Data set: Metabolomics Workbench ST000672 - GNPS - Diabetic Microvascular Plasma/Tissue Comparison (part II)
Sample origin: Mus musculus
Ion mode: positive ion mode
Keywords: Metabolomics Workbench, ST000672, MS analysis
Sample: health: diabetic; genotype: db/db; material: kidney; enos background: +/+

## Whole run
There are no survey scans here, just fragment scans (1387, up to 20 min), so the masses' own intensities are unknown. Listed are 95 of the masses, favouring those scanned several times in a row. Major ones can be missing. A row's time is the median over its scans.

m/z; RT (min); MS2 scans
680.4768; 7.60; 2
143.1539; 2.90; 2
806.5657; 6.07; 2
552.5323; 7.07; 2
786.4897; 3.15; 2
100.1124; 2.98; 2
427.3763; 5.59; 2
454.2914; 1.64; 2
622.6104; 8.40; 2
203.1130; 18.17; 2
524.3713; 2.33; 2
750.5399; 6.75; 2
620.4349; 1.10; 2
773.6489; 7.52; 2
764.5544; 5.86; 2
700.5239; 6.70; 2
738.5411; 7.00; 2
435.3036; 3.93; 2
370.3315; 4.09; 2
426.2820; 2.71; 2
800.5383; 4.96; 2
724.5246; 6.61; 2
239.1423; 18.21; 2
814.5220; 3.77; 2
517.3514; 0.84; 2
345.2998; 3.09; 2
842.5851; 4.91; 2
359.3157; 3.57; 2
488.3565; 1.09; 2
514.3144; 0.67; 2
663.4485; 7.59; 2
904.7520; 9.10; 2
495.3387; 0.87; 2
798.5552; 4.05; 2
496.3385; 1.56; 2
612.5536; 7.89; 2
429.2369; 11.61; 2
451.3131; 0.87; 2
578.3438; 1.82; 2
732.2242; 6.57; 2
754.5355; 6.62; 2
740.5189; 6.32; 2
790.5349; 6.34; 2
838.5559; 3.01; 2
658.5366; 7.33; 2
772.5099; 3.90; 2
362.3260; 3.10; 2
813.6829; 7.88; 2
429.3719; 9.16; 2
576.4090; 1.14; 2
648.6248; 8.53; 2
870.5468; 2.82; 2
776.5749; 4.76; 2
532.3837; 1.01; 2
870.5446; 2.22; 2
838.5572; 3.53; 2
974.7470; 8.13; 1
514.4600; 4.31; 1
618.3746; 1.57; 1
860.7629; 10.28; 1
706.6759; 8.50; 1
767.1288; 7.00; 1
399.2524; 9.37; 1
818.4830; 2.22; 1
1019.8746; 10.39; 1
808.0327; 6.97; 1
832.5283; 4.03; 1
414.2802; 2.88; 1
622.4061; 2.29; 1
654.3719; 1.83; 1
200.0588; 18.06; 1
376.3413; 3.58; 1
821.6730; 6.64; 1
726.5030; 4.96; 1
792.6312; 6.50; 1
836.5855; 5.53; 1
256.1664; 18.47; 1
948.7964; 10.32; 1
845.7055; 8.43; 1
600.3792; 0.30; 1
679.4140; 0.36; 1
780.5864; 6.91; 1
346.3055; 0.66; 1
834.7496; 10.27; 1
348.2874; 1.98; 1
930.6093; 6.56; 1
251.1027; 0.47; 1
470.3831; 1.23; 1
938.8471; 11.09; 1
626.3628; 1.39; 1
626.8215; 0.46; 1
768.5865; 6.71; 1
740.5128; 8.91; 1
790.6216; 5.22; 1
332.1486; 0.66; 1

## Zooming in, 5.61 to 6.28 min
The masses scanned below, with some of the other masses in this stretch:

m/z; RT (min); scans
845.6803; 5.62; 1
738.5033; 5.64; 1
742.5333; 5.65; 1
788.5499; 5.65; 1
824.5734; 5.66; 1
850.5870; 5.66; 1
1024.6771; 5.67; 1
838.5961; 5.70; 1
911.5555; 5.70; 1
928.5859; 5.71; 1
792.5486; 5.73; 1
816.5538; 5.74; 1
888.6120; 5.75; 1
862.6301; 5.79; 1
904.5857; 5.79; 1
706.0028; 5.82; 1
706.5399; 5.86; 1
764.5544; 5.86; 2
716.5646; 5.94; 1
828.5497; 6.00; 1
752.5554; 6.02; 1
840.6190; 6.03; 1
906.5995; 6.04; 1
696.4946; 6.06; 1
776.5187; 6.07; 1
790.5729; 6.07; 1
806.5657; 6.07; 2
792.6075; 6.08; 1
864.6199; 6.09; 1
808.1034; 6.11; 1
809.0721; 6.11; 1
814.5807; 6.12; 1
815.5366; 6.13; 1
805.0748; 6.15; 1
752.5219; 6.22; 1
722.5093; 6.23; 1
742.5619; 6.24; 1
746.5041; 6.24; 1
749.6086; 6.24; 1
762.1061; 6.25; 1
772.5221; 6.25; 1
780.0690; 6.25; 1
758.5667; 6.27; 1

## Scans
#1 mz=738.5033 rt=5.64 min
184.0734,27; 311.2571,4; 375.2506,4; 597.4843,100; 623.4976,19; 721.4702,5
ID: Composition C41H73NO8P+; not identified further.

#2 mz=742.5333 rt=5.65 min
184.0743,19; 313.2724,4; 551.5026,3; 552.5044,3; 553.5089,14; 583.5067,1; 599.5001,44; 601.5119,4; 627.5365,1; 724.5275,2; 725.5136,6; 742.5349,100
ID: Best ion formula, uncertain: C41H77NO8P+. Class: Glycerophospholipids.
Annotated peaks:
  742.5349 C41H77NO8P+ precursor
  725.5136 C41H74O8P+ (loss of NH3)
  724.5275 C41H75NO7P+ (loss of H2O)
  599.5001 C39H67O4+
  551.5026 C35H67O4+ (loss of C6H10NO4P)
  313.2724 C19H37O3+

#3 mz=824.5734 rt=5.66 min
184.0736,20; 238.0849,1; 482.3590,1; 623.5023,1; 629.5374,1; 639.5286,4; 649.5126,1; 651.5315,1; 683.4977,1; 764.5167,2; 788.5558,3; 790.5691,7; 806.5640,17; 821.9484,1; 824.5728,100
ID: Precursor loses H2O to 806.5640, 2 H2O to 788.5558.

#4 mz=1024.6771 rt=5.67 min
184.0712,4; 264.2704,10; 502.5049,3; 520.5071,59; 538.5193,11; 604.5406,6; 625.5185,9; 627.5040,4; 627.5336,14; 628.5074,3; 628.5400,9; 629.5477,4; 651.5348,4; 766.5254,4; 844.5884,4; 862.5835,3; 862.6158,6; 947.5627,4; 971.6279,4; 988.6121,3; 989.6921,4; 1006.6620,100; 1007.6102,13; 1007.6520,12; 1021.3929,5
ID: C52H98NO18+; most likely C52H97NO18 as [M+H]+. No structure assigned. Class: Sphingolipids.
Annotated peaks:
  1007.6520 C52H95O18+ (loss of NH3)
  1006.6620 C52H96NO17+ (loss of H2O)
  629.5477 C41H73O4+
  264.2704 C18H34N+
Candidates for C52H97NO18 [M+H]+, with the chance of each:
  CCCCCCCCCCCCCC=CC(O)C(COC1OC(CO)C(OC2OC(CO)C(OC3OC(CO)C(O)C(O)C3O)C(O)C2O)C(O)C1O)NC(=O)CCCCCCCCCCCCCCC 21%
  CCCCCCCCCCCCCC=CC(O)C(COC1OC(COC2OC(COC3OC(CO)C(O)C(O)C3O)C(O)C(O)C2O)C(O)C(O)C1O)NC(=O)CCCCCCCCCCCCCCC 4%
  none of these 75%

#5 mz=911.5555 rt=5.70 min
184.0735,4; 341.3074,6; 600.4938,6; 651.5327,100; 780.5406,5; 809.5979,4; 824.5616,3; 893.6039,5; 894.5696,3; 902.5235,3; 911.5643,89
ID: Best ion formula, uncertain: C49H84O13P+.
Annotated peaks:
  911.5643 C49H84O13P+ precursor
  341.3074 C21H41O3+

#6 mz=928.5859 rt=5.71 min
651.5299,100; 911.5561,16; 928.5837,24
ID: Tentatively the lipid PI 40:6 (C49H83O13P, [M+NH4]+).

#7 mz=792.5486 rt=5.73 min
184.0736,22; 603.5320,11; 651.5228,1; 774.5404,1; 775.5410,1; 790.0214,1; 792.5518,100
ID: Best ion formula, uncertain: C45H79NO8P+.
Annotated peaks:
  792.5518 C45H79NO8P+ precursor
  603.5320 C39H71O4+ (loss of C6H8NO4P)

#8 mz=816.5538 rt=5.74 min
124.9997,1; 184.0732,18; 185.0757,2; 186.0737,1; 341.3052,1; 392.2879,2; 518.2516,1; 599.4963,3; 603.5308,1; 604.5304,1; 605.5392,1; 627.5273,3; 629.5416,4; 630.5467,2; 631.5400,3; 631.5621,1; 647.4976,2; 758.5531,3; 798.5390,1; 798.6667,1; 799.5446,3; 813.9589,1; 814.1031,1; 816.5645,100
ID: Level 4: C47H79NO8P+.
Annotated peaks:
  630.5467 C40H72NO4+ (loss of C7H7O4P)
  604.5304 C38H70NO4+
  341.3052 C21H41O3+

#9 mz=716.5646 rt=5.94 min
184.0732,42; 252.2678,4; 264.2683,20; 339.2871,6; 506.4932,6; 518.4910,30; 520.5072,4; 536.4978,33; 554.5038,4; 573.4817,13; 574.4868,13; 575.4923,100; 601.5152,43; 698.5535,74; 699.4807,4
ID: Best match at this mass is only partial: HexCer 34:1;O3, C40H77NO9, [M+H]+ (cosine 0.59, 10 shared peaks).

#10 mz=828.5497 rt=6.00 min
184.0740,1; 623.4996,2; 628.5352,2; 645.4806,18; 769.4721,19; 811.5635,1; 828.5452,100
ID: Composition C46H80NNaO8P+; not identified further.

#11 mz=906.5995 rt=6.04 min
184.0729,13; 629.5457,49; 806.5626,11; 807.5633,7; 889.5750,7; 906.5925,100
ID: The ion is best explained as C47H89NO13P+.
Annotated peaks:
  889.5750 C47H86O13P+ (loss of NH3)

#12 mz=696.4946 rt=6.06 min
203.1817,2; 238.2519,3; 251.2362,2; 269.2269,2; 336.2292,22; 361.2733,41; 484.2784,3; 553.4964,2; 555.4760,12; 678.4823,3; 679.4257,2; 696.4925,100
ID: Tentatively the lipid PE O-34:5 (C39H70NO7P, [M+H]+).
Annotated peaks:
  696.4925 C39H71NO7P+ precursor
  678.4823 C39H69NO6P+ (loss of H2O)
  555.4760 C37H63O3+ (loss of C2H8NO4P)
  553.4964 C38H65O2+ (loss of CH6NO5P)
  361.2733 C23H37O3+
  336.2292 C16H35NO4P+
  269.2269 C20H29+
  251.2362 C17H31O+
  238.2519 C16H32N+

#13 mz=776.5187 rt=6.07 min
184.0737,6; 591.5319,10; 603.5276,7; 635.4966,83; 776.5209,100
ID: Composition C44H75NO8P+; not identified further.
Annotated peaks:
  776.5209 C44H75NO8P+ precursor
  591.5319 C38H71O4+ (loss of C6H4NO4P)

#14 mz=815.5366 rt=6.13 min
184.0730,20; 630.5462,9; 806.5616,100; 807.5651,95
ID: Best ion formula, uncertain: C47H77NO8P+. What was isolated is the M+1 isotope of that ion.

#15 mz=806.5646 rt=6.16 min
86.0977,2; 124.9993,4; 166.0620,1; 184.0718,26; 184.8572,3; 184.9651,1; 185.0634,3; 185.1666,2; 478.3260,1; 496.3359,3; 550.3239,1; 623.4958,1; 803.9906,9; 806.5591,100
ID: [M+H]+ of PC 38:6, C46H80NO8P (rule-based lipid annotation).
Annotated peaks:
  124.9993 C2H6O4P+
  86.0977 C5H12N+

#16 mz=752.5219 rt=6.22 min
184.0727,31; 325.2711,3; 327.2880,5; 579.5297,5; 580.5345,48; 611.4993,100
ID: Composition C42H75NO8P+; not identified further.

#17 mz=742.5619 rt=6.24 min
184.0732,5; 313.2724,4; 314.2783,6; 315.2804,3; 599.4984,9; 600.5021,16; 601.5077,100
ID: Best ion formula, uncertain: C42H79NO7P+. What was isolated is the M+2 isotope of that ion.

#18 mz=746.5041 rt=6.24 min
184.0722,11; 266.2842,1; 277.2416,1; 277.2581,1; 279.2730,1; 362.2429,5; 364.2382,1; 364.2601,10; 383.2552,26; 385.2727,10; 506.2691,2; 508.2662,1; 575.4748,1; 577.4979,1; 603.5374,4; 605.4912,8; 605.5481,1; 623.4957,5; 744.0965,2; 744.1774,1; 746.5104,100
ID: Best ion formula, uncertain: C43H73NO7P+. This scan alone may not settle the call.
Annotated peaks:
  746.5104 C43H73NO7P+ precursor
  603.5374 C39H71O4+ (loss of C4H2NO3P)
  506.2691 C27H41NO6P+
  383.2552 C18H40O6P+
  364.2601 C18H39NO4P+
  362.2429 C22H34O4+•
  266.2842 C18H36N+

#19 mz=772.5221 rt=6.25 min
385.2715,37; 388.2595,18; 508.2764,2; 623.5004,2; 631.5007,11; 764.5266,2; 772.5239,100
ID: Probably PE O-40:9, C45H74NO7P, as [M+H]+.
Annotated peaks:
  772.5239 C45H75NO7P+ precursor
  388.2595 C20H39NO4P+

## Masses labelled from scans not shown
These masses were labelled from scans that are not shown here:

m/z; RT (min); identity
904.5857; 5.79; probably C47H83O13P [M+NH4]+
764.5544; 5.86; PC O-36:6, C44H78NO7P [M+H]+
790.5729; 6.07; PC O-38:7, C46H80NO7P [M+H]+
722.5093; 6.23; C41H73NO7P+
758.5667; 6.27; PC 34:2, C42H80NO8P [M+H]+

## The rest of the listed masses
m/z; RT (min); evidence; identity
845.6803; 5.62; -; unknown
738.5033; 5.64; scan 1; probably C41H73NO8P+
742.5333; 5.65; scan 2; tentatively C41H77NO8P+
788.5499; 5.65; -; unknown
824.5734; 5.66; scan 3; unknown
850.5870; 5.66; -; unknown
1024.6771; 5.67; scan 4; probably C52H97NO18 [M+H]+
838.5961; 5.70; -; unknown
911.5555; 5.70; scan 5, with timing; probably [M+H]+ of the molecule that gives 928.5859 (tentatively PI 40:6)
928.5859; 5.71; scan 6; tentatively PI 40:6, C49H83O13P [M+NH4]+
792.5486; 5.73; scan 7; tentatively C45H79NO8P+
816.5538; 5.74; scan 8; C47H79NO8P+
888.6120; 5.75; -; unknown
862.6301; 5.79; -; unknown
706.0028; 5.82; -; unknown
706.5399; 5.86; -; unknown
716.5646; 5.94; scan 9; unknown
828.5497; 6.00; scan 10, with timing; probably [M+Na]+ of the molecule that gives 806.5657 (PC 38:6)
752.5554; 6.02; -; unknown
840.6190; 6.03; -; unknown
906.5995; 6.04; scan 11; C47H89NO13P+
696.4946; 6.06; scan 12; tentatively PE O-34:5, C39H70NO7P [M+H]+
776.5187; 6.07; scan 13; C44H75NO8P+
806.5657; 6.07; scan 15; PC 38:6, C46H80NO8P [M+H]+
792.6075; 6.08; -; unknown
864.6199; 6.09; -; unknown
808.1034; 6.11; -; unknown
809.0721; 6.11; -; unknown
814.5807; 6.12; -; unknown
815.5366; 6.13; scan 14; perhaps an isotope peak of C47H77NO8P+
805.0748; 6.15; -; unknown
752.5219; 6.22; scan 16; probably C42H75NO8P+
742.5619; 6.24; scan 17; perhaps an isotope peak of C42H79NO7P+
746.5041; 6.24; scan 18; tentatively C43H73NO7P+
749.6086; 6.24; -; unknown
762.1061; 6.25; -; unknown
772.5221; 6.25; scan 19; likely PE O-40:9, C45H74NO7P [M+H]+
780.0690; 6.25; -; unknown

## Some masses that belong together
- At 5.71 min, 2 masses probably come from one molecule, tentatively PI 40:6 (C49H83O13P): 928.5859 [M+NH4]+ and 911.5555 [M+H]+.
- At 6.07 min, 2 masses probably come from one molecule, PC 38:6 (C46H80NO8P): 806.5657 [M+H]+ and 828.5497 [M+Na]+.